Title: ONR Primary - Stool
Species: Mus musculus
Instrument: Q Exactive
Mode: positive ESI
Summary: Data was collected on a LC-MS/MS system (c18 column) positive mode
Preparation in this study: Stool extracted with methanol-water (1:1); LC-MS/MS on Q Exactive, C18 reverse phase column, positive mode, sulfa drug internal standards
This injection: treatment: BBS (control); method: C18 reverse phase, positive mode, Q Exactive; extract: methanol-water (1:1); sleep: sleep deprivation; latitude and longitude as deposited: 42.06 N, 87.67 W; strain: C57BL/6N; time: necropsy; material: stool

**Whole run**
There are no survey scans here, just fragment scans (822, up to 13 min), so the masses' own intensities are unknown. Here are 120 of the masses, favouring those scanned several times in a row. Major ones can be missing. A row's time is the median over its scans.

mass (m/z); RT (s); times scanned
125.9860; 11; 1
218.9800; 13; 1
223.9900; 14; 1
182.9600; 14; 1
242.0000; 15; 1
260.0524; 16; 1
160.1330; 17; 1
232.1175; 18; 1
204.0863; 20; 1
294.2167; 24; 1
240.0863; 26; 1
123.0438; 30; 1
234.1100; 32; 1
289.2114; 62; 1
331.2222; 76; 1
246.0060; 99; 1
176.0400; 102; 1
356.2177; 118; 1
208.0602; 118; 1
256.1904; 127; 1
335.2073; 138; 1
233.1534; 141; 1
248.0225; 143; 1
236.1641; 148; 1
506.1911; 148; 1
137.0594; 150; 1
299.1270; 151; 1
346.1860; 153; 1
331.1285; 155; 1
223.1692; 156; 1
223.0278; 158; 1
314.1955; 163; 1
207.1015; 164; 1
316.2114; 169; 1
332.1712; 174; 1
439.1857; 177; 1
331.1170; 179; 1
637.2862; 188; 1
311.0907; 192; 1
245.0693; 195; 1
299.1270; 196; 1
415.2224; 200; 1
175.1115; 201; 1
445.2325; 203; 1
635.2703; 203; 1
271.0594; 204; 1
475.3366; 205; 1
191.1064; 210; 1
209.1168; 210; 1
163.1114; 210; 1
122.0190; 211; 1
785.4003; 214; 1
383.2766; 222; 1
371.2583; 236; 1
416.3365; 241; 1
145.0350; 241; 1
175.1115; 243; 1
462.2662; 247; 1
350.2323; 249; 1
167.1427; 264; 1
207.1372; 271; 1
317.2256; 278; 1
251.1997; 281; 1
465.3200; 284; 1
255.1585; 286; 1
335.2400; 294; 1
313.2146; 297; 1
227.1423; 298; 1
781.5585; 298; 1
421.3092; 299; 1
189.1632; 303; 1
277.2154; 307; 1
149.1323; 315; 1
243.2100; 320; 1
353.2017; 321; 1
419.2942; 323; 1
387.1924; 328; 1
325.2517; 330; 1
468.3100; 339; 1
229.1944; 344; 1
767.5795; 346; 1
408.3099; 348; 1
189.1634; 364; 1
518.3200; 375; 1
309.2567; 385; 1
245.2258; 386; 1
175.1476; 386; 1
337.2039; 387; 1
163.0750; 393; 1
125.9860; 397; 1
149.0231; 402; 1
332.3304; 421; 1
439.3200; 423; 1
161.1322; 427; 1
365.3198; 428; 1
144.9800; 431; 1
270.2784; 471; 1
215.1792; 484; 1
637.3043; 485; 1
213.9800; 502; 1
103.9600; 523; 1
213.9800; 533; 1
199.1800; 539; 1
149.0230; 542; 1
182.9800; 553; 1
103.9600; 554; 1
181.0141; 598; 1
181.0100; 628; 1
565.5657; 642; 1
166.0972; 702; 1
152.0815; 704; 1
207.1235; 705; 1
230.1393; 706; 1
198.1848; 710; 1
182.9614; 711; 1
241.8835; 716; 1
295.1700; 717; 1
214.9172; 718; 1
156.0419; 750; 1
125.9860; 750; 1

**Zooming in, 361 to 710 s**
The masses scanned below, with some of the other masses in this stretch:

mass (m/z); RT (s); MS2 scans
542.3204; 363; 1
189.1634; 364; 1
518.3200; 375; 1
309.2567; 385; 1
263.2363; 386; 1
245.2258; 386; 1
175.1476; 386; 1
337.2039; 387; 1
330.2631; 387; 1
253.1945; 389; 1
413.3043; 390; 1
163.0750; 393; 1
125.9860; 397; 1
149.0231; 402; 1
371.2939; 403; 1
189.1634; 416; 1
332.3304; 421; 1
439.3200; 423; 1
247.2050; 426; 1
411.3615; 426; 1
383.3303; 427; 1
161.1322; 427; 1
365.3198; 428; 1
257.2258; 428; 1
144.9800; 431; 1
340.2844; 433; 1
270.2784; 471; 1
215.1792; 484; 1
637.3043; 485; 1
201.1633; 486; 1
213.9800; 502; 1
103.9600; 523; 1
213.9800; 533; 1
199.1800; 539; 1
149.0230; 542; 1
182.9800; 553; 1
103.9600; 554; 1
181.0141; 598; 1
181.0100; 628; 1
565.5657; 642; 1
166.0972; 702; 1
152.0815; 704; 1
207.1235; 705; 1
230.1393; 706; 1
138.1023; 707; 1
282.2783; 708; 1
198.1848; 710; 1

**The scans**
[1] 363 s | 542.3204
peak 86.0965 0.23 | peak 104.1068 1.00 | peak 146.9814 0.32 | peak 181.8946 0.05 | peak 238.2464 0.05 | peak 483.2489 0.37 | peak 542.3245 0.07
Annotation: C26H50NNaO7P+; most likely C26H50NO7P as [M+Na]+. No structure assigned. Estimated probability 0.99. Likely class: Glycerophospholipids.
Peak formulas, by exact mass: 86.0965 = C5H12N+ | 104.1068 = C5H14NO+ | 146.9814 = C2H5NaO4P+ | 483.2489 = C23H41NaO7P+ loss of C3H9N | 542.3245 = precursor

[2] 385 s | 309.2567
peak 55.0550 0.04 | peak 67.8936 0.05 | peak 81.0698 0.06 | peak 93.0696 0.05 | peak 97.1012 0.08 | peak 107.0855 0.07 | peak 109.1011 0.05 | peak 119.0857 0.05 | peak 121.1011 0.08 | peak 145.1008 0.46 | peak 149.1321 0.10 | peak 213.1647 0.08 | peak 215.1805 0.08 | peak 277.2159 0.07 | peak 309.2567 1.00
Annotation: The ion is C23H33+. This scan alone may not settle the call. Estimated probability 0.96.
Peak formulas, by exact mass: 55.0550 = C4H7+ | 81.0698 = C6H9+ | 93.0696 = C7H9+ | 97.1012 = C7H13+ | 107.0855 = C8H11+ | 109.1011 = C8H13+ | 119.0857 = C9H11+ loss of C14H22 | 121.1011 = C9H13+ loss of C14H20 | 145.1008 = C11H13+ loss of C12H20 | 149.1321 = C11H17+ loss of C12H16 | 309.2567 = precursor

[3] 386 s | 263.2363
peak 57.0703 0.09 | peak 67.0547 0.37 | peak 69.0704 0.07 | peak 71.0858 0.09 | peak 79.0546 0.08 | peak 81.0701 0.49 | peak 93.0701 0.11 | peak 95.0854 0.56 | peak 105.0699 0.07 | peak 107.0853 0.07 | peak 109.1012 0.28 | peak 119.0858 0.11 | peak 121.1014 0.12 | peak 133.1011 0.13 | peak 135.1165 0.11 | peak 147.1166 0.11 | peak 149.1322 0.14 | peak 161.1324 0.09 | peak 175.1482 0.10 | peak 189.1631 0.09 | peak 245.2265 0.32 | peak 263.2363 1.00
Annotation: The ion is C18H31O+. Estimated probability 1.00. Likely class: Fatty Acyls.
Peak formulas, by exact mass: 57.0703 = C4H9+ | 67.0547 = C5H7+ loss of C13H24O | 69.0704 = C5H9+ loss of C13H22O | 71.0858 = C5H11+ loss of C13H20O | 79.0546 = C6H7+ loss of C12H24O | 81.0701 = C6H9+ loss of C12H22O | 93.0701 = C7H9+ loss of C11H22O | 95.0854 = C7H11+ loss of C11H20O | 105.0699 = C8H9+ loss of C10H22O | 107.0853 = C8H11+ loss of C10H20O | 109.1012 = C8H13+ loss of C10H18O | 119.0858 = C9H11+ loss of C9H20O | 121.1014 = C9H13+ loss of C9H18O | 133.1011 = C10H13+ loss of C8H18O | 135.1165 = C10H15+ loss of C8H16O | 147.1166 = C11H15+ loss of C7H16O | 149.1322 = C11H17+ loss of C7H14O | 161.1324 = C12H17+ loss of C6H14O | 175.1482 = C13H19+ loss of C5H12O | 189.1631 = C14H21+ loss of C4H10O | 245.2265 = C18H29+ loss of H2O | 263.2363 = precursor

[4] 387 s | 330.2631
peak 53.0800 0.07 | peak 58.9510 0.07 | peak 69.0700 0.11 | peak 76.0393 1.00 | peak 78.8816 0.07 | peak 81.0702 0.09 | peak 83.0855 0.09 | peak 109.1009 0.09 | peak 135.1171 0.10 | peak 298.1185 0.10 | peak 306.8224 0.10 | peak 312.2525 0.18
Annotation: C18H36NO4+; most likely C18H35NO4 as [M+H]+. No structure assigned. Estimated probability 0.95. Likely class: Carboxylic acids and derivatives.
Peak formulas, by exact mass: 69.0700 = C5H9+ | 76.0393 = C2H6NO2+ | 81.0702 = C6H9+ | 83.0855 = C6H11+ | 109.1009 = C8H13+ | 135.1171 = C10H15+ | 312.2525 = C18H34NO3+ loss of H2O
Structure candidates for C18H35NO4 [M+H]+, most likely first: 3-hydroxyhexadecanoyl glycine, CCCCCCCCCCCCCC(O)CC(=O)NCC(=O)O: 0.22 | O=C(O)CNC(=O)CCCCCCCCCCCCCCCO (in silico): 0.07 | not listed: 0.71

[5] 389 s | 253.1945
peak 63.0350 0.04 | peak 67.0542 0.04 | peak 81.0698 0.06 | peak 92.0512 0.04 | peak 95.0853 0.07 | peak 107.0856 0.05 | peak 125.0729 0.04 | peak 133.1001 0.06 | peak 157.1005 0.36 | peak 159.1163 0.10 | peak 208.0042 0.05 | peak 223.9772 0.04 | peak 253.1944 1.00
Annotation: The ion is C19H25+. Estimated probability 0.90.
Peak formulas, by exact mass: 67.0542 = C5H7+ loss of C14H18 | 81.0698 = C6H9+ loss of C13H16 | 95.0853 = C7H11+ loss of C12H14 | 107.0856 = C8H11+ loss of C11H14 | 133.1001 = C10H13+ loss of C9H12 | 157.1005 = C12H13+ loss of C7H12 | 159.1163 = C12H15+ loss of C7H10 | 253.1944 = precursor

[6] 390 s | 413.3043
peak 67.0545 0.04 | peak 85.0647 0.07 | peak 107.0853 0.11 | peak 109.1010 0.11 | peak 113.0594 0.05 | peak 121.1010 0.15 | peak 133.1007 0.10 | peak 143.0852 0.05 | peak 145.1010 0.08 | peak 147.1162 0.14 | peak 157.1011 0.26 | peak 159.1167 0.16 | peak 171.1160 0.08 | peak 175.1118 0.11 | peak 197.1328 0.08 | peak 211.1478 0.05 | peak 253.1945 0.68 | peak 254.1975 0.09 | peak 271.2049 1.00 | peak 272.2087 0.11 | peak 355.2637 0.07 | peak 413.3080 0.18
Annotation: The ion is C27H41O3+. Estimated probability 0.99. Likely class: Steroids and steroid derivatives.
Peak formulas, by exact mass: 67.0545 = C5H7+ | 85.0647 = C5H9O+ | 107.0853 = C8H11+ | 109.1010 = C8H13+ | 113.0594 = C6H9O2+ | 121.1010 = C9H13+ | 133.1007 = C10H13+ | 143.0852 = C11H11+ | 145.1010 = C11H13+ | 147.1162 = C11H15+ | 157.1011 = C12H13+ | 159.1167 = C12H15+ | 171.1160 = C13H15+ | 175.1118 = C12H15O+ | 197.1328 = C15H17+ | 211.1478 = C16H19+ | 253.1945 = C19H25+ loss of C8H16O3 | 271.2049 = C19H27O+ loss of C8H14O2 | 355.2637 = C24H35O2+ loss of C3H6O | 413.3080 = precursor

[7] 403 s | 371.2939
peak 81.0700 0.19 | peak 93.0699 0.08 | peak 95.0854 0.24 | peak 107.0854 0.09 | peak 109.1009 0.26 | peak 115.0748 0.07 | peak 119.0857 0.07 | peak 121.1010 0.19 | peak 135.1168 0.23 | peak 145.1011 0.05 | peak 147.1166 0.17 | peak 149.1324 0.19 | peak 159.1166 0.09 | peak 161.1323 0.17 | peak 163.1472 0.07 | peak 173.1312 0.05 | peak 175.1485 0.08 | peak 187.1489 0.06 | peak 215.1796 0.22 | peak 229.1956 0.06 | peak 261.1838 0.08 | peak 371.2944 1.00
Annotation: The ion is C25H39O2+. Estimated probability 1.00. Likely class: Steroids and steroid derivatives.
Peak formulas, by exact mass: 81.0700 = C6H9+ | 93.0699 = C7H9+ | 95.0854 = C7H11+ | 107.0854 = C8H11+ | 109.1009 = C8H13+ | 115.0748 = C6H11O2+ | 119.0857 = C9H11+ | 121.1010 = C9H13+ | 135.1168 = C10H15+ | 145.1011 = C11H13+ | 147.1166 = C11H15+ | 149.1324 = C11H17+ | 159.1166 = C12H15+ | 161.1323 = C12H17+ | 163.1472 = C12H19+ | 173.1312 = C13H17+ loss of C12H22O2 | 175.1485 = C13H19+ loss of C12H20O2 | 215.1796 = C16H23+ loss of C9H16O2 | 229.1956 = C17H25+ loss of C8H14O2 | 261.1838 = C17H25O2+ loss of C8H14 | 371.2944 = precursor

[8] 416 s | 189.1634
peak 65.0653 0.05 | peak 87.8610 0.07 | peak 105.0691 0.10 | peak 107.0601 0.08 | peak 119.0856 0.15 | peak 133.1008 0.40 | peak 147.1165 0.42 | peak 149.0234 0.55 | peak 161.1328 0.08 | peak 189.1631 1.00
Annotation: The ion is C14H21+. Estimated probability 1.00.
Peak formulas, by exact mass: 105.0691 = C8H9+ loss of C6H12 | 119.0856 = C9H11+ loss of C5H10 | 133.1008 = C10H13+ loss of C4H8 | 147.1165 = C11H15+ loss of C3H6 | 161.1328 = C12H17+ loss of C2H4 | 189.1631 = precursor
Structure candidates for C14H22O [M+H-H2O]+, most likely first: C=C(C)C1CCC2(C)CCC(O)C=C2C1: 0.08 | CC1=CC2(C=CC(C)O2)C(C(C)C)CC1: 0.03 | 7,7-dimethyl-6-methylidenetricyclo[6.2.1.01,5]undecan-3-ol, C=C1C2CC(O)CC23CCC(C3)C1(C)C: 0.03 | not listed: 0.86

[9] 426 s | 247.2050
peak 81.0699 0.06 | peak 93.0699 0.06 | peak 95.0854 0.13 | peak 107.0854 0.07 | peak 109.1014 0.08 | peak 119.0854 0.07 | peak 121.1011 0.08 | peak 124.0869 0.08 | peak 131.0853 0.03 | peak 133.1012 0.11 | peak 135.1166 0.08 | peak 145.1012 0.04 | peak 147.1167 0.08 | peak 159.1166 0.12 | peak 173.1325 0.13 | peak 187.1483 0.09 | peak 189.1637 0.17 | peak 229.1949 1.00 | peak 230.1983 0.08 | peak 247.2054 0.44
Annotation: The ion is C17H27O+. Estimated probability 1.00.
Peak formulas, by exact mass: 81.0699 = C6H9+ loss of C11H18O | 93.0699 = C7H9+ loss of C10H18O | 95.0854 = C7H11+ loss of C10H16O | 107.0854 = C8H11+ loss of C9H16O | 109.1014 = C8H13+ loss of C9H14O | 119.0854 = C9H11+ loss of C8H16O | 121.1011 = C9H13+ loss of C8H14O | 133.1012 = C10H13+ loss of C7H14O | 135.1166 = C10H15+ loss of C7H12O | 145.1012 = C11H13+ loss of C6H14O | 147.1167 = C11H15+ loss of C6H12O | 159.1166 = C12H15+ loss of C5H12O | 173.1325 = C13H17+ loss of C4H10O | 187.1483 = C14H19+ loss of C3H8O | 189.1637 = C14H21+ loss of C3H6O | 229.1949 = C17H25+ loss of H2O | 247.2054 = precursor
Structure candidates for C17H26O [M+H]+, most likely first: CC(=O)CC1(C)C2CC3(CC=C2C)C(C)CCC13: 0.13 | CCC=CCC=CCC=CCC=CCCC(C)=O (in silico): 0.03 | not listed: 0.84

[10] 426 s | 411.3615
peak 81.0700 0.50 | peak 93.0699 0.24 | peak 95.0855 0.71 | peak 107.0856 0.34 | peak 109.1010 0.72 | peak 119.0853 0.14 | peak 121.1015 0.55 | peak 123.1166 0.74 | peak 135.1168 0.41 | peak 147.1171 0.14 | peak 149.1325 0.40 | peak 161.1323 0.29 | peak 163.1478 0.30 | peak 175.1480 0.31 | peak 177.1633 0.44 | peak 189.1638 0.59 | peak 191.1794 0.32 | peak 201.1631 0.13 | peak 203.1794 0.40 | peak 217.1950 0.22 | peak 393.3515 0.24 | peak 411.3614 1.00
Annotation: The ion is C29H47O+. Estimated probability 1.00. Likely class: Steroids and steroid derivatives.
Peak formulas, by exact mass: 81.0700 = C6H9+ | 93.0699 = C7H9+ | 95.0855 = C7H11+ | 107.0856 = C8H11+ | 109.1010 = C8H13+ | 119.0853 = C9H11+ | 121.1015 = C9H13+ | 123.1166 = C9H15+ | 135.1168 = C10H15+ | 147.1171 = C11H15+ | 149.1325 = C11H17+ | 161.1323 = C12H17+ | 163.1478 = C12H19+ | 175.1480 = C13H19+ | 177.1633 = C13H21+ | 189.1638 = C14H21+ | 191.1794 = C14H23+ | 201.1631 = C15H21+ | 203.1794 = C15H23+ | 217.1950 = C16H25+ loss of C13H22O | 393.3515 = C29H45+ loss of H2O | 411.3614 = precursor

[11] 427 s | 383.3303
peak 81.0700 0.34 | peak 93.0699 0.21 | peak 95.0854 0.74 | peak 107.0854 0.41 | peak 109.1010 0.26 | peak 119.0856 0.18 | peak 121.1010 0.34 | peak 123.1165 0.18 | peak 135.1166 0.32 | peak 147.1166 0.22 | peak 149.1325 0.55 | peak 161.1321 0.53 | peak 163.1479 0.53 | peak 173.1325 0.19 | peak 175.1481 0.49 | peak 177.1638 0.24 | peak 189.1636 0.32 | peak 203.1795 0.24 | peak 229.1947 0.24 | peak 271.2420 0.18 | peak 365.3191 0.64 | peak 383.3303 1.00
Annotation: The ion is C27H43O+. Estimated probability 1.00. Likely class: Steroids and steroid derivatives.
Peak formulas, by exact mass: 81.0700 = C6H9+ | 93.0699 = C7H9+ | 95.0854 = C7H11+ | 107.0854 = C8H11+ | 109.1010 = C8H13+ | 119.0856 = C9H11+ | 121.1010 = C9H13+ | 123.1165 = C9H15+ | 135.1166 = C10H15+ | 147.1166 = C11H15+ | 149.1325 = C11H17+ | 161.1321 = C12H17+ | 163.1479 = C12H19+ | 173.1325 = C13H17+ | 175.1481 = C13H19+ | 177.1638 = C13H21+ | 189.1636 = C14H21+ loss of C13H22O | 203.1795 = C15H23+ loss of C12H20O | 229.1947 = C17H25+ loss of C10H18O | 271.2420 = C20H31+ loss of C7H12O | 365.3191 = C27H41+ loss of H2O | 383.3303 = precursor

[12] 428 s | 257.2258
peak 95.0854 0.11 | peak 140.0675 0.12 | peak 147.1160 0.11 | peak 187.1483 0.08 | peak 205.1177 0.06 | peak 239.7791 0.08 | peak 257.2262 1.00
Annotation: The ion is C19H29+. This scan alone may not settle the call. Estimated probability 0.98.
Peak formulas, by exact mass: 95.0854 = C7H11+ loss of C12H18 | 147.1160 = C11H15+ loss of C8H14 | 187.1483 = C14H19+ loss of C5H10 | 257.2262 = precursor
Structure candidates for C19H30O [M+H-H2O]+, most likely first: Androstenol, CC12C=CCC1C1CCC3CC(O)CCC3(C)C1CC2: 0.14 | not listed: 0.86

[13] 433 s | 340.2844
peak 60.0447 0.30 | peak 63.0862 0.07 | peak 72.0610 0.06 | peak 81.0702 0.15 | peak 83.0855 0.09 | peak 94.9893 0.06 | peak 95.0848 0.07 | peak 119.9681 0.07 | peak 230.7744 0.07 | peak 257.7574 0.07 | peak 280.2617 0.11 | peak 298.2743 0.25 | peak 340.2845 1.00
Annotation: The ion is C20H38NO3+. Estimated probability 0.98.
Peak formulas, by exact mass: 60.0447 = C2H6NO+ | 81.0702 = C6H9+ | 83.0855 = C6H11+ | 95.0848 = C7H11+ | 298.2743 = C18H36NO2+ loss of C2H2O | 340.2845 = precursor
Structure candidates, most likely first: N-(4-oxo-6-tridecyloxan-3-yl)acetamide, CCCCCCCCCCCCCC1CC(=O)C(NC(C)=O)CO1 as [M+H]+: 0.06 | N-16:0 L-Serine MeEster, CCCCCCCCCCCCCCCC(=O)NC(CO)C(=O)OC as [M+H-H2O]+: 0.05 | [(Z,2S,3R)-2-acetamidohexadec-11-en-3-yl] acetate, CCCCC=CCCCCCCCC(OC(C)=O)C(C)NC(C)=O as [M+H]+: 0.05 | not listed: 0.84

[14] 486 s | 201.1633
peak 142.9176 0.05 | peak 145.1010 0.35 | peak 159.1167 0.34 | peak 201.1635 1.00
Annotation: The ion is C15H21+. Estimated probability 0.99.
Peak formulas, by exact mass: 145.1010 = C11H13+ loss of C4H8 | 159.1167 = C12H15+ loss of C3H6 | 201.1635 = precursor

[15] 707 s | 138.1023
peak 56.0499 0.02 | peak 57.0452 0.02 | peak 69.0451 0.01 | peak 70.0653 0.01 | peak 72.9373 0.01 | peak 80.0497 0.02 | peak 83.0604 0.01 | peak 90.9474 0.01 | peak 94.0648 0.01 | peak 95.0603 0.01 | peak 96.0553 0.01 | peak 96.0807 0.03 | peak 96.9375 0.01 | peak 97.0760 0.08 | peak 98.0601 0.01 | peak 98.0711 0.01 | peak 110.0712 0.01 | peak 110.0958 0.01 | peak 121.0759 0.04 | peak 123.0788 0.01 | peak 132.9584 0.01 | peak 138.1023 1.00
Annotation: The ion is C7H12N3+. Estimated probability 1.00.
Peak formulas, by exact mass: 56.0499 = C3H6N+ loss of C4H6N2 | 57.0452 = C2H5N2+ loss of C5H7N | 69.0451 = C3H5N2+ loss of C4H7N | 70.0653 = C4H8N+ loss of C3H4N2 | 80.0497 = C5H6N+ loss of C2H6N2 | 83.0604 = C4H7N2+ loss of C3H5N | 94.0648 = C6H8N+ loss of CH4N2 | 95.0603 = C5H7N2+ loss of C2H5N | 96.0553 = C4H6N3+ loss of C3H6 | 96.0807 = C6H10N+ loss of CH2N2 | 97.0760 = C5H9N2+ loss of C2H3N | 98.0711 = C4H8N3+ loss of C3H4 | 110.0712 = C5H8N3+ loss of C2H4 | 121.0759 = C7H9N2+ loss of NH3 | 138.1023 = precursor

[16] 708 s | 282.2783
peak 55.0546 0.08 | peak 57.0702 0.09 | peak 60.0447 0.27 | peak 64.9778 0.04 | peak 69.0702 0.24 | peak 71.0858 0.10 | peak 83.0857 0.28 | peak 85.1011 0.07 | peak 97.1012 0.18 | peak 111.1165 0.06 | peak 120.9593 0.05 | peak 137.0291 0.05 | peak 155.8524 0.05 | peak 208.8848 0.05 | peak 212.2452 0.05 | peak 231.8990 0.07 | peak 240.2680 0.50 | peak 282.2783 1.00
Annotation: The ion is C18H36NO+. Estimated probability 1.00.
Peak formulas, by exact mass: 55.0546 = C4H7+ | 57.0702 = C4H9+ | 60.0447 = C2H6NO+ | 69.0702 = C5H9+ | 71.0858 = C5H11+ | 83.0857 = C6H11+ loss of C12H25NO | 85.1011 = C6H13+ loss of C12H23NO | 97.1012 = C7H13+ loss of C11H23NO | 111.1165 = C8H15+ loss of C10H21NO | 240.2680 = C16H34N+ loss of C2H2O | 282.2783 = precursor
Structure candidates, most likely first: N-[(E)-hexadec-2-enyl]acetamide, CCCCCCCCCCCCCC=CCNC(C)=O as [M+H]+: 0.44 | N-[(2S,3R)-3-hydroxyhexadecan-2-yl]acetamide, CCCCCCCCCCCCCC(O)C(C)NC(C)=O as [M+H-H2O]+: 0.08 | not listed: 0.48

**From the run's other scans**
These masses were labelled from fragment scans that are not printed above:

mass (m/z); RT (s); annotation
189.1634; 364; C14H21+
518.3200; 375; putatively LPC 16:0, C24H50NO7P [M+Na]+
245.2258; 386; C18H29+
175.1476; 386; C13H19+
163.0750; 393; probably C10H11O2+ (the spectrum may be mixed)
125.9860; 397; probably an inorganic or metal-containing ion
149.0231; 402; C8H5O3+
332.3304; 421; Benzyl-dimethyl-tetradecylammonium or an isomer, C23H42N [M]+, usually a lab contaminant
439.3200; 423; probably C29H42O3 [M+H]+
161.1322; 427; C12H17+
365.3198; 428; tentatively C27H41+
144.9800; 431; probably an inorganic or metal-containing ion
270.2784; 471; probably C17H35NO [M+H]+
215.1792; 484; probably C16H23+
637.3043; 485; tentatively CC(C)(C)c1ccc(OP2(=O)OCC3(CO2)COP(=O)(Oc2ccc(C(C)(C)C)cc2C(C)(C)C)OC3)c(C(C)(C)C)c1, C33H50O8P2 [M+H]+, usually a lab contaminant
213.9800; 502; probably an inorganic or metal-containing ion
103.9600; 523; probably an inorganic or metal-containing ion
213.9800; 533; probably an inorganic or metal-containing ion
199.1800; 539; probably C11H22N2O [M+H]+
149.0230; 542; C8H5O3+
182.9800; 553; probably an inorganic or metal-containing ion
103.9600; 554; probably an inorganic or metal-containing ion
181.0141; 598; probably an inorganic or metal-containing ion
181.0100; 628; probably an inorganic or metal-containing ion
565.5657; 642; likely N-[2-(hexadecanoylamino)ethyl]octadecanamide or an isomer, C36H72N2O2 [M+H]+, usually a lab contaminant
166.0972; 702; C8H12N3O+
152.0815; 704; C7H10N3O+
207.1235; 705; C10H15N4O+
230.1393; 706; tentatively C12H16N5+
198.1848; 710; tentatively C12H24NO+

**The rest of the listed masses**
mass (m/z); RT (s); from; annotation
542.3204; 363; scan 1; probably C26H50NO7P [M+Na]+
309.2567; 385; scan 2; probably C23H33+
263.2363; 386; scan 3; C18H31O+
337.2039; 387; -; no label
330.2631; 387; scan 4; probably C18H35NO4 [M+H]+
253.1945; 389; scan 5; C19H25+
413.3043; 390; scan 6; C27H41O3+
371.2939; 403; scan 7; C25H39O2+
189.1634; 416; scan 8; C14H21+
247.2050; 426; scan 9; C17H27O+
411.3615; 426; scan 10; C29H47O+
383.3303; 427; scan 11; C27H43O+
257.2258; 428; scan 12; probably C19H29+
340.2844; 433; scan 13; C20H38NO3+
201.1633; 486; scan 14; C15H21+
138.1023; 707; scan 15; C7H12N3+
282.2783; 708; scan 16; C18H36NO+